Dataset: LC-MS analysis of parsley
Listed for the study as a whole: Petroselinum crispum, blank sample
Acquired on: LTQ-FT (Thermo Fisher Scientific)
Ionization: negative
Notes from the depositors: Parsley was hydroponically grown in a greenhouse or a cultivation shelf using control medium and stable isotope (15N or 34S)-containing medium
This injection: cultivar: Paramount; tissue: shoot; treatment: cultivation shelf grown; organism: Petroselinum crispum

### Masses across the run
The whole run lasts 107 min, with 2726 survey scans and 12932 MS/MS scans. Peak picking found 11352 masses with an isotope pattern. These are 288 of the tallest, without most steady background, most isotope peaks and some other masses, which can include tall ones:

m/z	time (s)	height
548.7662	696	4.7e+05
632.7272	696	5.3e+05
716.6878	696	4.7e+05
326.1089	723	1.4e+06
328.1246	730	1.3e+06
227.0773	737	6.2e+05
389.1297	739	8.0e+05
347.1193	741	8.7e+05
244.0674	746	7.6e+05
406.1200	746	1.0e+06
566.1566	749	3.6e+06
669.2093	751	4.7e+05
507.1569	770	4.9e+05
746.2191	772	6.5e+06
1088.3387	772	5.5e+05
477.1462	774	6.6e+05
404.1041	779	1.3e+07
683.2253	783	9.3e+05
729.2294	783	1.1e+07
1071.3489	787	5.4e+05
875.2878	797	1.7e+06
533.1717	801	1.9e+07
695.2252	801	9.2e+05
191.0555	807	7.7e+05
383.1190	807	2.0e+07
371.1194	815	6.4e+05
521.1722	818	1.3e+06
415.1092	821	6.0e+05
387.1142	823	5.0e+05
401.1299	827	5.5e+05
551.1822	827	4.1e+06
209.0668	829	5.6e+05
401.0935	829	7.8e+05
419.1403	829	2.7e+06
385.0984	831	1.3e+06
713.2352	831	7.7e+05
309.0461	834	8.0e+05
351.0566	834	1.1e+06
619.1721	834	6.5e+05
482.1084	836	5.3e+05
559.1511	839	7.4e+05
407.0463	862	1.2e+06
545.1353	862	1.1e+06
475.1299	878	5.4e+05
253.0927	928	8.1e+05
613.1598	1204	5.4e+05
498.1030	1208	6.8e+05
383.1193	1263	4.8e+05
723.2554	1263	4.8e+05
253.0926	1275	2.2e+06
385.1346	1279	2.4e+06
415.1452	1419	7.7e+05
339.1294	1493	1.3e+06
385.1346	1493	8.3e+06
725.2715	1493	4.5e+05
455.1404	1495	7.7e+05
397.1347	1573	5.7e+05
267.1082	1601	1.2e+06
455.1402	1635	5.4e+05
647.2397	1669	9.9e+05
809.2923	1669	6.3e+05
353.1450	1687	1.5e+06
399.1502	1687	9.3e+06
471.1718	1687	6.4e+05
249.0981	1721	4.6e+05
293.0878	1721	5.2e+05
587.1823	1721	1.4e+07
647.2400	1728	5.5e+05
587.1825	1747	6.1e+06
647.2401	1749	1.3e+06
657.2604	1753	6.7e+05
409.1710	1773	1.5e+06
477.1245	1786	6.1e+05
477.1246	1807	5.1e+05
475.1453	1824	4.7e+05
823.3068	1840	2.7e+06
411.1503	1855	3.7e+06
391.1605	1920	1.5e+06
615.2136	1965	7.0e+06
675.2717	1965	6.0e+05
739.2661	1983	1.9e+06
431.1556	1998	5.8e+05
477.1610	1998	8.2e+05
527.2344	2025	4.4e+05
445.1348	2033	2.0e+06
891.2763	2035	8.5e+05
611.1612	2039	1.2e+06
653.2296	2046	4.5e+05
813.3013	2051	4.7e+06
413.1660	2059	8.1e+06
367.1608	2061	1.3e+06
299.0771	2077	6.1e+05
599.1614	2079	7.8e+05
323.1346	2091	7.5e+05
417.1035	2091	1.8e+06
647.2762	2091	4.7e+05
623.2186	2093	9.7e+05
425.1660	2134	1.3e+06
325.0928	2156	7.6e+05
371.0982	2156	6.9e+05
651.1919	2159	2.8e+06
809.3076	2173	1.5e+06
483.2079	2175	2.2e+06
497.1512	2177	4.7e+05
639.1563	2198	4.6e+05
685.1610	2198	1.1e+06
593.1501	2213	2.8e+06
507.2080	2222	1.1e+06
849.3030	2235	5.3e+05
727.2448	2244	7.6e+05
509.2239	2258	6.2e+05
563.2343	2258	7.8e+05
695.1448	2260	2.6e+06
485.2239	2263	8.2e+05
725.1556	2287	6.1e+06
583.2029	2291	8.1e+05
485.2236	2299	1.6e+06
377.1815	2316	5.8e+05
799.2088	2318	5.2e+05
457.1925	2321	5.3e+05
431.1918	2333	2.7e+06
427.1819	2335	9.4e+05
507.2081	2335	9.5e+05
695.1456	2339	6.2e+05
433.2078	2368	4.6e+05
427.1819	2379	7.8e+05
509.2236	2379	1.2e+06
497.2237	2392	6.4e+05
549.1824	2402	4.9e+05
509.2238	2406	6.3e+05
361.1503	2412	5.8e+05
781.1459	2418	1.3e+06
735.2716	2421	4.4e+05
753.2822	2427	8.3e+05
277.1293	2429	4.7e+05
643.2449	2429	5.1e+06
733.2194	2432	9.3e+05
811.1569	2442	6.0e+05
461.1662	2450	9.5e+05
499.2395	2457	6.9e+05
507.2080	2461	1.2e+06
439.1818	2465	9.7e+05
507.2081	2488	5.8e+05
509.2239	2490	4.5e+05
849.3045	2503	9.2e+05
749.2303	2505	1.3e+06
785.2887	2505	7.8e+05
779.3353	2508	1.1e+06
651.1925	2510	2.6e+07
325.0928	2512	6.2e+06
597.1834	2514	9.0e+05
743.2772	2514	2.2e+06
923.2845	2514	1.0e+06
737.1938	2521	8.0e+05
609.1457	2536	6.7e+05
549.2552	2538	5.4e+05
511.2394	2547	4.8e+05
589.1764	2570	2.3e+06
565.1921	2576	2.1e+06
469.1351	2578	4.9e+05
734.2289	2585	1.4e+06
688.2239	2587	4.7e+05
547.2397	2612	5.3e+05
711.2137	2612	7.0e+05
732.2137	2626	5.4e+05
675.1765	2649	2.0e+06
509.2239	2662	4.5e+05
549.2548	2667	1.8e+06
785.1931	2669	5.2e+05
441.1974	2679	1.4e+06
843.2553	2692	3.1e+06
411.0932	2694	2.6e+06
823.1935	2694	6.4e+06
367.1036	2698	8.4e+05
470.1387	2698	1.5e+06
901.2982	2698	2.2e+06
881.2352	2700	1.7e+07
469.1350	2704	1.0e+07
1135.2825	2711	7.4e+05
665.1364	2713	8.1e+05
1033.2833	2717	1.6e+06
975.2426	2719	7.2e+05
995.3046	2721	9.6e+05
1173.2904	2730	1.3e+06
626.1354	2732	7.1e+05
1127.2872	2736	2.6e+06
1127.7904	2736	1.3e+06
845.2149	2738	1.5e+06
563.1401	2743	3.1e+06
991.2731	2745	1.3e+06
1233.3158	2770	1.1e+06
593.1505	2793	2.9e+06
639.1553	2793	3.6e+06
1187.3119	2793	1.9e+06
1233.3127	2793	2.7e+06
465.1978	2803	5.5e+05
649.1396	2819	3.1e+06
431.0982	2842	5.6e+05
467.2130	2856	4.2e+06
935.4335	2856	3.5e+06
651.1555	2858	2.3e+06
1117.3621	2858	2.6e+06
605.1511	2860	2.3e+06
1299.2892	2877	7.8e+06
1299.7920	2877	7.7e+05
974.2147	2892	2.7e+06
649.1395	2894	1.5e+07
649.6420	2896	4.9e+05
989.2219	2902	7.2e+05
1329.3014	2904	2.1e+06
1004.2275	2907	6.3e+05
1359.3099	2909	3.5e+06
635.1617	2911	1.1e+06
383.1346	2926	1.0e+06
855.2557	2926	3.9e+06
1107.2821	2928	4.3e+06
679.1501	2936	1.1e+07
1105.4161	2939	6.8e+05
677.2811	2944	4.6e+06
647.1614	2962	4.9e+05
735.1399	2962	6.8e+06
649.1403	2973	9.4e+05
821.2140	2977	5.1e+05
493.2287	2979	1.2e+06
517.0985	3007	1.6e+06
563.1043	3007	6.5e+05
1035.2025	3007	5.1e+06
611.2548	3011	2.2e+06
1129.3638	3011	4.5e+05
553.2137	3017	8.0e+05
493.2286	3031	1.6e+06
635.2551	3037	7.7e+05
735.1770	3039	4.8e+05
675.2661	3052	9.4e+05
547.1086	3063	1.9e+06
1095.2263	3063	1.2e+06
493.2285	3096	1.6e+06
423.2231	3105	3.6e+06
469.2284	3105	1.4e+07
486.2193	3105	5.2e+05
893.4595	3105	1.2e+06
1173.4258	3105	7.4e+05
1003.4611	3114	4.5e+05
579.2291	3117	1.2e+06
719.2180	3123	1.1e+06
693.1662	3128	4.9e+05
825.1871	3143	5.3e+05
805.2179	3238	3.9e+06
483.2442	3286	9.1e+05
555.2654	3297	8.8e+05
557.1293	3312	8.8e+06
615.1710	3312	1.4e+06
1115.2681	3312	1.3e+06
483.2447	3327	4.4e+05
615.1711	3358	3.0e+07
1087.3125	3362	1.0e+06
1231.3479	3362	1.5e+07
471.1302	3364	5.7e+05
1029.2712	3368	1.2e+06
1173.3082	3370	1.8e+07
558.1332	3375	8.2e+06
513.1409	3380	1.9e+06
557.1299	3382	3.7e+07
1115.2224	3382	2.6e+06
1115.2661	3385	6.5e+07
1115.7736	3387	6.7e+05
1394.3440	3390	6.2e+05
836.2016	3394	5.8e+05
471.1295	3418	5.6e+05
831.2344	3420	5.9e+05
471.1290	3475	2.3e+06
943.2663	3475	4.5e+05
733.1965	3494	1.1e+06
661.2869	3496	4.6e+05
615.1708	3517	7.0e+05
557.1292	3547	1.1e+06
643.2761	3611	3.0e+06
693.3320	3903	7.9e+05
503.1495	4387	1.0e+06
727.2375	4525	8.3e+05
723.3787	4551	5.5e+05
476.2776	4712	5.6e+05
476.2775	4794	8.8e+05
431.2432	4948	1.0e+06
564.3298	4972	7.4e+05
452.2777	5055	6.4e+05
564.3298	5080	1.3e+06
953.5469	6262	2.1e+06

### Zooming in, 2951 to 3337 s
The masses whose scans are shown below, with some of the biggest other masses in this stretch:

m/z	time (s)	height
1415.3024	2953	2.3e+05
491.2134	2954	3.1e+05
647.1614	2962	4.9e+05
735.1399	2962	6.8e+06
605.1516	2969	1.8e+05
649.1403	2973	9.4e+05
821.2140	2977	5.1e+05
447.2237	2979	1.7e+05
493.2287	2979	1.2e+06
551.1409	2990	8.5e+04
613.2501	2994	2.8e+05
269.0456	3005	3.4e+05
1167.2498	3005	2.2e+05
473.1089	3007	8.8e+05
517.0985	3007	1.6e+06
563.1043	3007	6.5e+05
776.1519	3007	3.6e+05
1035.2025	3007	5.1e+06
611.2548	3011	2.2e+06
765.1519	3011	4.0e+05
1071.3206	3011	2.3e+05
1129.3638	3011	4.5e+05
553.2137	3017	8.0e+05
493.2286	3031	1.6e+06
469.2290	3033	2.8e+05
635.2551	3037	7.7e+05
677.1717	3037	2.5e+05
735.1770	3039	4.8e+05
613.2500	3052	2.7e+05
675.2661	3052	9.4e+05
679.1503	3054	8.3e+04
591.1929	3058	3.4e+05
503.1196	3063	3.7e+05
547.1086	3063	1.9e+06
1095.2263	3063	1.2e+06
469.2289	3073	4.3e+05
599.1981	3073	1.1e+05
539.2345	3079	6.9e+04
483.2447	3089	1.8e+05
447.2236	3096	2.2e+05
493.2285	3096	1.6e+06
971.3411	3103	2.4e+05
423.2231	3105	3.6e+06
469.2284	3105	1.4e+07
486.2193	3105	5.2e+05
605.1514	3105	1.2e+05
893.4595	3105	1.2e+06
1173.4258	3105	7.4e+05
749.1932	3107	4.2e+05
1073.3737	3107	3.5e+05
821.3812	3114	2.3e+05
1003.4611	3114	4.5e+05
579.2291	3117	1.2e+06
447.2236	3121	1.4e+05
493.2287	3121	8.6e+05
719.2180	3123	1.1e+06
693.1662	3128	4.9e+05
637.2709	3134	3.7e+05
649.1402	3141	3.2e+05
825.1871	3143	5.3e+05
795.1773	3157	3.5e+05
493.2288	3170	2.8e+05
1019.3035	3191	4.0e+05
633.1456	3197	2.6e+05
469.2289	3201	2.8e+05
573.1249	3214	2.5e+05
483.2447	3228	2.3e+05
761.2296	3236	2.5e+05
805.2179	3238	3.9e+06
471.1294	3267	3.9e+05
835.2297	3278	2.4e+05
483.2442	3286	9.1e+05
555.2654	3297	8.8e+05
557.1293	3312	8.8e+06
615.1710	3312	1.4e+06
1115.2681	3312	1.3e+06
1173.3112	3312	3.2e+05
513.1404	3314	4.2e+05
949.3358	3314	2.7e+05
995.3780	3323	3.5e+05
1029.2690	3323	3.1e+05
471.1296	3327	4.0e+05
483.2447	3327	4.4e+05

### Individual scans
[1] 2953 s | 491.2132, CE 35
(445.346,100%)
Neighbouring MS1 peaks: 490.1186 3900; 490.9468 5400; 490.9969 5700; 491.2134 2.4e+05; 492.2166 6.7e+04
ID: Tentative composition C22H35O12-. A better scan would help confirm this. Some main peaks are unassigned, so the spectrum may be mixed.

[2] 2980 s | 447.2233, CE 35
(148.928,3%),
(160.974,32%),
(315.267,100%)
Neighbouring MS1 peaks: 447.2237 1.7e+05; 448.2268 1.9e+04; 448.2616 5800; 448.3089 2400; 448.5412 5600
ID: Tentative composition C21H35O10-. A better scan would help confirm this. Some main peaks are unassigned, so the spectrum may be mixed.

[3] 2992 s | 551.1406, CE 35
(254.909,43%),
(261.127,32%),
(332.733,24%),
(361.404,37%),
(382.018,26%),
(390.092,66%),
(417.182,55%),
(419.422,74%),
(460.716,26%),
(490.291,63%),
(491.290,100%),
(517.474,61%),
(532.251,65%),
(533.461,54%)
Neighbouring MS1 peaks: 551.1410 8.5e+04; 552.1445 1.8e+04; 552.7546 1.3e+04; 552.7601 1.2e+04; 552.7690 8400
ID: Tentative composition C25H27O14-. Some main peaks are unassigned, so the spectrum may be mixed.

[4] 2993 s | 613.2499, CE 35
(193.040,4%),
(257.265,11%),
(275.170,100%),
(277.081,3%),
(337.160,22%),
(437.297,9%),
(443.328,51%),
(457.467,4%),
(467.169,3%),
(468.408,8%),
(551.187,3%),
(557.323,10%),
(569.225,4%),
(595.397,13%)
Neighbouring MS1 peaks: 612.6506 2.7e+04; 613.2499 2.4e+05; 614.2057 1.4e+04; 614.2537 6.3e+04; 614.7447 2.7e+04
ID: Tentative composition C29H41O14-. Some main peaks are unassigned, so the spectrum may be mixed.

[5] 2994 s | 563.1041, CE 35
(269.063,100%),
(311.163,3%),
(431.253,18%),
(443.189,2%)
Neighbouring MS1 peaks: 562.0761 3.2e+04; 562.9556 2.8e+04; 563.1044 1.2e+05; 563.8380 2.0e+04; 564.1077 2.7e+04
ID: Tentative composition C25H23O15-. A better scan would help confirm this.

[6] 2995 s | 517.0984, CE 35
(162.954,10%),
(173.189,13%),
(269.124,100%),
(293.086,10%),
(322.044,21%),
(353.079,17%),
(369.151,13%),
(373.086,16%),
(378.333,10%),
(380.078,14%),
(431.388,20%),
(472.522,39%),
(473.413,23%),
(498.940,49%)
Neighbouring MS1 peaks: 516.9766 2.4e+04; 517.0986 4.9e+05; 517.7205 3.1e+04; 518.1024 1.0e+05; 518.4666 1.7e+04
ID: Tentative composition C24H21O13-. Another ion of the same compound would help confirm this. Some main peaks are unassigned, so the spectrum may be mixed.

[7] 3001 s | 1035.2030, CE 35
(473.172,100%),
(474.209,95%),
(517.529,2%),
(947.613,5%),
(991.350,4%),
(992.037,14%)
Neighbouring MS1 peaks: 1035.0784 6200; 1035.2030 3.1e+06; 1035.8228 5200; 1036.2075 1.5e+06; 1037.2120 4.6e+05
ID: Tentative composition C48H43O26-. A better scan would help confirm this.

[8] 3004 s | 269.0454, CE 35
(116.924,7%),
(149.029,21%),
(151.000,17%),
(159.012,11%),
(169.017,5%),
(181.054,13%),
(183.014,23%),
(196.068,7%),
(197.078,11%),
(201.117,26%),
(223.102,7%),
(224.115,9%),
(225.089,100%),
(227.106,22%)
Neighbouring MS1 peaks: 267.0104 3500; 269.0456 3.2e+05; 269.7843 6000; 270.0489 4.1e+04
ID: Tentative composition C15H9O5-. Some main peaks are unassigned, so the spectrum may be mixed.

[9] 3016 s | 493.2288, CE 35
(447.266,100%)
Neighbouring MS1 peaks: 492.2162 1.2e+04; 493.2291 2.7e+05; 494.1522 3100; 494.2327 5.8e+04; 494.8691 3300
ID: Tentative composition C22H37O12-. A better scan would help confirm this. Some main peaks are unassigned, so the spectrum may be mixed.

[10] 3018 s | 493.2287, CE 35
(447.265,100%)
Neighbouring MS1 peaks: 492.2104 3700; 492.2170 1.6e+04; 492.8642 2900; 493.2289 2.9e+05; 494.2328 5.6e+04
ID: Tentative composition C22H37O12-. A better scan would help confirm this. Some main peaks are unassigned, so the spectrum may be mixed.

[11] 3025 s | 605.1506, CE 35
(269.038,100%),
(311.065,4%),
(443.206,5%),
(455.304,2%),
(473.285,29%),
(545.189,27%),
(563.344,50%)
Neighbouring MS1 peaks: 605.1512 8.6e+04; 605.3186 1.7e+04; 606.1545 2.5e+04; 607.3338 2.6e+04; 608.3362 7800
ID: The ion is C28H29O15-. A better scan would help confirm this. Some main peaks are unassigned, so the spectrum may be mixed.

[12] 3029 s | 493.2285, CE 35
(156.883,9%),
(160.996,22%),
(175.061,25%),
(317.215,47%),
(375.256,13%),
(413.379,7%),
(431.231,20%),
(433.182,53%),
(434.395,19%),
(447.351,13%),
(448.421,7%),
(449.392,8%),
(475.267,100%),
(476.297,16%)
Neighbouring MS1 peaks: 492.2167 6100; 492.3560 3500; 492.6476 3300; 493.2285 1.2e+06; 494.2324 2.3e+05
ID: Tentative composition C22H37O12-. A better scan would help confirm this. Some main peaks are unassigned, so the spectrum may be mixed.

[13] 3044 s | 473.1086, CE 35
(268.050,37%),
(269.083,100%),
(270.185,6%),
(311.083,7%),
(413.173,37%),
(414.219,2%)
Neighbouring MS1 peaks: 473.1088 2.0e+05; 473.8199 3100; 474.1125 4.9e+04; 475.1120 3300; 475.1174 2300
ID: Likely formula C23H22O11 ([M-H]-, ion C23H21O11-). A better scan would help confirm this.
Fragment ions:
- 269.083 C16H13O4-

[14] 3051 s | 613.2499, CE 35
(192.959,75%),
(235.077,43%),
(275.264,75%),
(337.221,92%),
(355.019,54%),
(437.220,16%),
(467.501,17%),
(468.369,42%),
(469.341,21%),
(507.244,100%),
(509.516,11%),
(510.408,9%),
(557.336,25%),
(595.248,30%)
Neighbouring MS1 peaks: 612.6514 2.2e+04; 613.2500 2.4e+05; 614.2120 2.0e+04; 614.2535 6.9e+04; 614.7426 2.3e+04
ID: Tentative composition C29H41O14-. A better scan would help confirm this.

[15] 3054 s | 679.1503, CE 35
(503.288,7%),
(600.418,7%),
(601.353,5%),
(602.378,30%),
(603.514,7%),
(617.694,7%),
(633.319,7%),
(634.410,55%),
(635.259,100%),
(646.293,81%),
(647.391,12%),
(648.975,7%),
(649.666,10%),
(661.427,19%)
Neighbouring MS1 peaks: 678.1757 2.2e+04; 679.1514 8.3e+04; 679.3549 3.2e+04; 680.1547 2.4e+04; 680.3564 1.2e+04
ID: Tentative composition C30H31O18-. A better scan would help confirm this. Some main peaks are unassigned, so the spectrum may be mixed.

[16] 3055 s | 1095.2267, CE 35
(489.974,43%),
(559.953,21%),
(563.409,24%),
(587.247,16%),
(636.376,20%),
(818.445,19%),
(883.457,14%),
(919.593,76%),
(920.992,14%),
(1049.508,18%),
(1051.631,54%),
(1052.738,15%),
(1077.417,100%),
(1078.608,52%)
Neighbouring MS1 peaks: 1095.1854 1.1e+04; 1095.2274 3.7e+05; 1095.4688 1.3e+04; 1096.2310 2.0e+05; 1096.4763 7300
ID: Tentative composition C50H47O28-. Another ion of the same compound would help confirm this. Some main peaks are unassigned, so the spectrum may be mixed.

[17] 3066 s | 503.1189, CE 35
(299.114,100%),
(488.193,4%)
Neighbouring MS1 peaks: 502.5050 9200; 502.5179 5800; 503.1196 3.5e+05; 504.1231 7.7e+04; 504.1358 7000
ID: The ion is C24H23O12-. A better scan would help confirm this.

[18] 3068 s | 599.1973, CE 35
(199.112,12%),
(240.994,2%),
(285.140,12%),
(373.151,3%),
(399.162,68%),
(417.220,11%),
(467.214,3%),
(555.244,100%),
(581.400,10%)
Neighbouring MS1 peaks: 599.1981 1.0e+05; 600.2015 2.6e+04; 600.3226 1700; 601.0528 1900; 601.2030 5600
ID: Tentative composition C27H35O15-. A better scan would help confirm this. Some main peaks are unassigned, so the spectrum may be mixed.

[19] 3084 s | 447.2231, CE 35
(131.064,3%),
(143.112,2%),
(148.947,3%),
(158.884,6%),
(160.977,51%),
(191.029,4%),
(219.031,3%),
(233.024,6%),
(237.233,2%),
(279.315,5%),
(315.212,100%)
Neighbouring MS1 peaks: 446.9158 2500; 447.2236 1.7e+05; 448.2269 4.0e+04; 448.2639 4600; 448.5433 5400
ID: Tentative composition C21H35O10-. Another ion of the same compound would help confirm this. Some main peaks are unassigned, so the spectrum may be mixed.

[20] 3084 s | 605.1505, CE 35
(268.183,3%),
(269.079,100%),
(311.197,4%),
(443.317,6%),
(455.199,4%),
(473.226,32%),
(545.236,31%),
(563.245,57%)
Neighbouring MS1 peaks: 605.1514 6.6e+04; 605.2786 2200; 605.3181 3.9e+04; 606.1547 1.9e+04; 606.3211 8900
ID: The ion is C28H29O15-. A better scan would help confirm this. Some main peaks are unassigned, so the spectrum may be mixed.

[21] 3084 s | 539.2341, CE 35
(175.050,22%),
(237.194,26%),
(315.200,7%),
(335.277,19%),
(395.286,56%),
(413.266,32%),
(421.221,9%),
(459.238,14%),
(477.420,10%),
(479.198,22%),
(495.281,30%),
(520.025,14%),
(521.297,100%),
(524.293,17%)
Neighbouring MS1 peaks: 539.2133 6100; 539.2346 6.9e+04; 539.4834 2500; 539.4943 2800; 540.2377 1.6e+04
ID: Tentative composition C23H39O14-. Another ion of the same compound would help confirm this. Some main peaks are unassigned, so the spectrum may be mixed.

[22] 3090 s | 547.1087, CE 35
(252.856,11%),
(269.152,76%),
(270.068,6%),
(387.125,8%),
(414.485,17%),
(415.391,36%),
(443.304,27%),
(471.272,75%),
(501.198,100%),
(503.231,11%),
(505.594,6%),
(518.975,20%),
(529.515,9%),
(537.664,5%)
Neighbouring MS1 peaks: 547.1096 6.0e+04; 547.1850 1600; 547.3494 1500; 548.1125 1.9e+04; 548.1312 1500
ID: Tentative composition C25H23O14-. A better scan would help confirm this. Some main peaks are unassigned, so the spectrum may be mixed.

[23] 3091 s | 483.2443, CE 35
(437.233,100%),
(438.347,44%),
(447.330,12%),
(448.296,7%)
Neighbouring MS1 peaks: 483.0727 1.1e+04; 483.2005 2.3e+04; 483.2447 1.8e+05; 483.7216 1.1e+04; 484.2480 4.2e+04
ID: Tentative composition C21H39O12-.

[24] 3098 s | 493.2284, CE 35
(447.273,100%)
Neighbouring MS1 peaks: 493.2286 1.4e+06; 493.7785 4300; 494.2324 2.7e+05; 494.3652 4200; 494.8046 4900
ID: Tentative composition C22H37O12-. A better scan would help confirm this. Some main peaks are unassigned, so the spectrum may be mixed.

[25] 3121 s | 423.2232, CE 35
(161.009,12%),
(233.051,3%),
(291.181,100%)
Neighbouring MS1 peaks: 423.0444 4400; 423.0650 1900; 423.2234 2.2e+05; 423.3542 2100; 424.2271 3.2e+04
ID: Formula only (level 4): C19H36O10, [M-H]-.
Fragment ions:
- 161.009 C5H5O6-
- 291.181 C14H27O6- (C5H8O4 lost)

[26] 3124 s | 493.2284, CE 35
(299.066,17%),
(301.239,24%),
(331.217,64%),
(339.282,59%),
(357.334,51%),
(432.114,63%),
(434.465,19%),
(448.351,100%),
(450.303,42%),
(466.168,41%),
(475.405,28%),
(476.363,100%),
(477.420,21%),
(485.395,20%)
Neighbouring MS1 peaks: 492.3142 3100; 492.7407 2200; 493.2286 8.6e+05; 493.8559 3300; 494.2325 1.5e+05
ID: The ion is C22H37O12-. Another ion of the same compound would help confirm this. Some main peaks are unassigned, so the spectrum may be mixed.

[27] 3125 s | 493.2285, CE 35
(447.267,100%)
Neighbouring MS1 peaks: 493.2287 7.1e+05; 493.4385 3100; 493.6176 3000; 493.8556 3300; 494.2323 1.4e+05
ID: The ion is C22H37O12-. Another ion of the same compound would help confirm this. Some main peaks are unassigned, so the spectrum may be mixed.

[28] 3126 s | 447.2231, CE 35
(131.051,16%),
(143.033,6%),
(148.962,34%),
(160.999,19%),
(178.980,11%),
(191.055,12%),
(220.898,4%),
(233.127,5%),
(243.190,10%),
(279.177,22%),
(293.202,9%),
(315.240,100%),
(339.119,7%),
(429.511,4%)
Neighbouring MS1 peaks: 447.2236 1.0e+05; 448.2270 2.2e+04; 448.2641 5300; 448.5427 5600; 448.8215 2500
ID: Tentative composition C21H35O10-. Another ion of the same compound would help confirm this. Some main peaks are unassigned, so the spectrum may be mixed.

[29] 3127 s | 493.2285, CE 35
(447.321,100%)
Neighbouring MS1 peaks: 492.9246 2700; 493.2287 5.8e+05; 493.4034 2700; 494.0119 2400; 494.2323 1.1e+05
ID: The ion is C22H37O12-. Another ion of the same compound would help confirm this. Some main peaks are unassigned, so the spectrum may be mixed.

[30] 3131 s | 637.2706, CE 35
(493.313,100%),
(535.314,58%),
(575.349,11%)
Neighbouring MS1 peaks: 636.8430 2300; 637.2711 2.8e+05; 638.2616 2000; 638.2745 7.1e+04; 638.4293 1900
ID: Ranked ion formulas (unconfirmed): C36H40F3N2O3S-, score 0.20. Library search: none.

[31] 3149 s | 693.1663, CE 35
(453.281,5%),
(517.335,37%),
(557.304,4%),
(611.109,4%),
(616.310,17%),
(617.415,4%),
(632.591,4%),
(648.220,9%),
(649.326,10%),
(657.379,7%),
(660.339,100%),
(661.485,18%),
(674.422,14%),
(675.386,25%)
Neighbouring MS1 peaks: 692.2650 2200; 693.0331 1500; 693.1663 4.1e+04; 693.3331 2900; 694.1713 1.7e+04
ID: Tentative composition C31H33O18-. Another ion of the same compound would help confirm this. Some main peaks are unassigned, so the spectrum may be mixed.

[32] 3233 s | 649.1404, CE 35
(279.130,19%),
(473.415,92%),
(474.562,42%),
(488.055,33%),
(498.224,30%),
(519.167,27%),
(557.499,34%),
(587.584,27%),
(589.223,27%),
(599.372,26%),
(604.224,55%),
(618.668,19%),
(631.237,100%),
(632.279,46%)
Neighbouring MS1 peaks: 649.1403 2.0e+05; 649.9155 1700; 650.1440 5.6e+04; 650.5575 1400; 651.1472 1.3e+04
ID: Tentative composition C29H29O17-. Some main peaks are unassigned, so the spectrum may be mixed.

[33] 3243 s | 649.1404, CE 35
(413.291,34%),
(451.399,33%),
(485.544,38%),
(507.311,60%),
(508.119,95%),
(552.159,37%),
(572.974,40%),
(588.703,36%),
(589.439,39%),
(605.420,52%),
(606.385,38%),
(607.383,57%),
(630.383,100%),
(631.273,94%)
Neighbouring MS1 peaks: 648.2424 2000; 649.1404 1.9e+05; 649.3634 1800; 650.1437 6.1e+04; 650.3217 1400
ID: Tentative composition C29H29O17-. Some main peaks are unassigned, so the spectrum may be mixed.

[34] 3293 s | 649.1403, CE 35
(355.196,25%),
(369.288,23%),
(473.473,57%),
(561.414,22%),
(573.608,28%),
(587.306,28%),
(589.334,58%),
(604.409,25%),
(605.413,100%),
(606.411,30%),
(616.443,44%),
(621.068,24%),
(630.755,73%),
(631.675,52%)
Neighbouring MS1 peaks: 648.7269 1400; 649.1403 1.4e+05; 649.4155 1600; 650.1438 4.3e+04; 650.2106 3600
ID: Tentative composition C29H29O17-. Some main peaks are unassigned, so the spectrum may be mixed.

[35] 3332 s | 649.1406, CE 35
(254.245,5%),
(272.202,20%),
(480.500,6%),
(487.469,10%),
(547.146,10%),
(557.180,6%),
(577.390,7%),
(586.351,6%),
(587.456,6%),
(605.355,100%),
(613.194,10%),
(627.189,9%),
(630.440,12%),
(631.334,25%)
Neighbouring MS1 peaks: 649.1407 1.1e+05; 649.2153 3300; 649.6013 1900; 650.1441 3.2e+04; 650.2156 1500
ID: Tentative composition C29H29O17-. Some main peaks are unassigned, so the spectrum may be mixed.

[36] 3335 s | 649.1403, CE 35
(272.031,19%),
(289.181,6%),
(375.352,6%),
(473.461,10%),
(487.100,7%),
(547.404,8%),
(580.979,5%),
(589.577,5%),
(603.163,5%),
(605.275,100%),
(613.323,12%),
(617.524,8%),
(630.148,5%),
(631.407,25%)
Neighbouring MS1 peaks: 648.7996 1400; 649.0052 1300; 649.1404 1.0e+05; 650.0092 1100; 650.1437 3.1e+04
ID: Tentative composition C29H29O17-. Some main peaks are unassigned, so the spectrum may be mixed.

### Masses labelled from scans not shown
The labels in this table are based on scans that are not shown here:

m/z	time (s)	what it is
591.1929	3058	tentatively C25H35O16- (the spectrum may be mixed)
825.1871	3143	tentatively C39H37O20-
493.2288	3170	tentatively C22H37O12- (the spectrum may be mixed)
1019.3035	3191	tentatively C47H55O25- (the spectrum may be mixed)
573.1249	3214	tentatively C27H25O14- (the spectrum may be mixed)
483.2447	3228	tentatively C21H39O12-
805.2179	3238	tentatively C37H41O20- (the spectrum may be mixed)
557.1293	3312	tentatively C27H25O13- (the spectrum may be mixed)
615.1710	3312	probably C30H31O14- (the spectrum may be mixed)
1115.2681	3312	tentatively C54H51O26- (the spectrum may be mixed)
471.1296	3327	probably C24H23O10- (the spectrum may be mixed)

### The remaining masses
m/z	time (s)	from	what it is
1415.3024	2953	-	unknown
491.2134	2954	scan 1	tentatively C22H35O12- (the spectrum may be mixed)
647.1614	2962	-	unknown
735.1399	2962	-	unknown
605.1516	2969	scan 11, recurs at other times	probably C28H29O15- (the spectrum may be mixed) (perhaps background, or a peak's tail)
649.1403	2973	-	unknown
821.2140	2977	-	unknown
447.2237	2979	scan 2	tentatively C21H35O10- (the spectrum may be mixed)
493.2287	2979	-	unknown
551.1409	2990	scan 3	tentatively C25H27O14- (the spectrum may be mixed)
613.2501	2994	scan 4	tentatively C29H41O14- (the spectrum may be mixed)
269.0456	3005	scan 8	tentatively C15H9O5- (the spectrum may be mixed)
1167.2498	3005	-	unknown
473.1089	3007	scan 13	probably C23H22O11 [M-H]-
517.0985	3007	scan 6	tentatively C24H21O13- (the spectrum may be mixed)
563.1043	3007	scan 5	tentatively C25H23O15-
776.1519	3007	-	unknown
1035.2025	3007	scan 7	tentatively C48H43O26-
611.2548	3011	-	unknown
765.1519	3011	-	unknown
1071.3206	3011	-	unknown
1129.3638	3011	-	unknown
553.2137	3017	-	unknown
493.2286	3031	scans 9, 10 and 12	tentatively C22H37O12- (the spectrum may be mixed)
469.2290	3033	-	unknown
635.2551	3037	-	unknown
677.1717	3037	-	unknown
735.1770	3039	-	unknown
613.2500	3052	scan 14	tentatively C29H41O14-
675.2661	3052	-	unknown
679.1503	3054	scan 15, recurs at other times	tentatively C30H31O18- (the spectrum may be mixed) (perhaps background, or a peak's tail)
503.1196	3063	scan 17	probably C24H23O12-
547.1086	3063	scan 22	tentatively C25H23O14- (the spectrum may be mixed)
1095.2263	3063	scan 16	tentatively C50H47O28- (the spectrum may be mixed)
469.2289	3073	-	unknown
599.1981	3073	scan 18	tentatively C27H35O15- (the spectrum may be mixed)
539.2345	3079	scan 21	tentatively C23H39O14- (the spectrum may be mixed)
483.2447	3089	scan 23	tentatively C21H39O12-
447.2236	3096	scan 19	tentatively C21H35O10- (the spectrum may be mixed)
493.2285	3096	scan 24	tentatively C22H37O12- (the spectrum may be mixed)
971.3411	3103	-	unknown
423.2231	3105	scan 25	probably C19H36O10 [M-H]-
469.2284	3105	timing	probably [M+HCOO]- of the molecule that gives 423.2231 (C19H36O10)
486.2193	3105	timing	probably [M+NO3]- of the molecule that gives 423.2231 (C19H36O10)
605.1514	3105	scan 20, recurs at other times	probably C28H29O15- (the spectrum may be mixed) (perhaps background, or a peak's tail)
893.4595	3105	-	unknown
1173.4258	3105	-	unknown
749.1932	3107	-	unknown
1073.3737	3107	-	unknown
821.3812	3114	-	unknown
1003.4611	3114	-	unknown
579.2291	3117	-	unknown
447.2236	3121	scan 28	tentatively C21H35O10- (the spectrum may be mixed)
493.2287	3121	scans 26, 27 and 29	probably C22H37O12- (the spectrum may be mixed)
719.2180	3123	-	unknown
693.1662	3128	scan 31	tentatively C31H33O18- (the spectrum may be mixed)
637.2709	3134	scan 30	unknown
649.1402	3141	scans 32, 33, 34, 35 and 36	tentatively C29H29O17- (the spectrum may be mixed)
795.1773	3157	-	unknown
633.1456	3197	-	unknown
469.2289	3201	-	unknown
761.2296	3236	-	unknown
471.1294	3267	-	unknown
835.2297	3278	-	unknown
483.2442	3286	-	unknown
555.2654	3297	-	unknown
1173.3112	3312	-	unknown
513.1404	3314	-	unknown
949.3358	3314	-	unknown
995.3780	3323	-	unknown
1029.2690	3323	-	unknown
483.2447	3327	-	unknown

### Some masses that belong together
- At 3105 s, 3 masses probably come from one molecule, C19H36O10: 423.2231 [M-H]-, 469.2284 [M+HCOO]- and 486.2193 [M+NO3]-.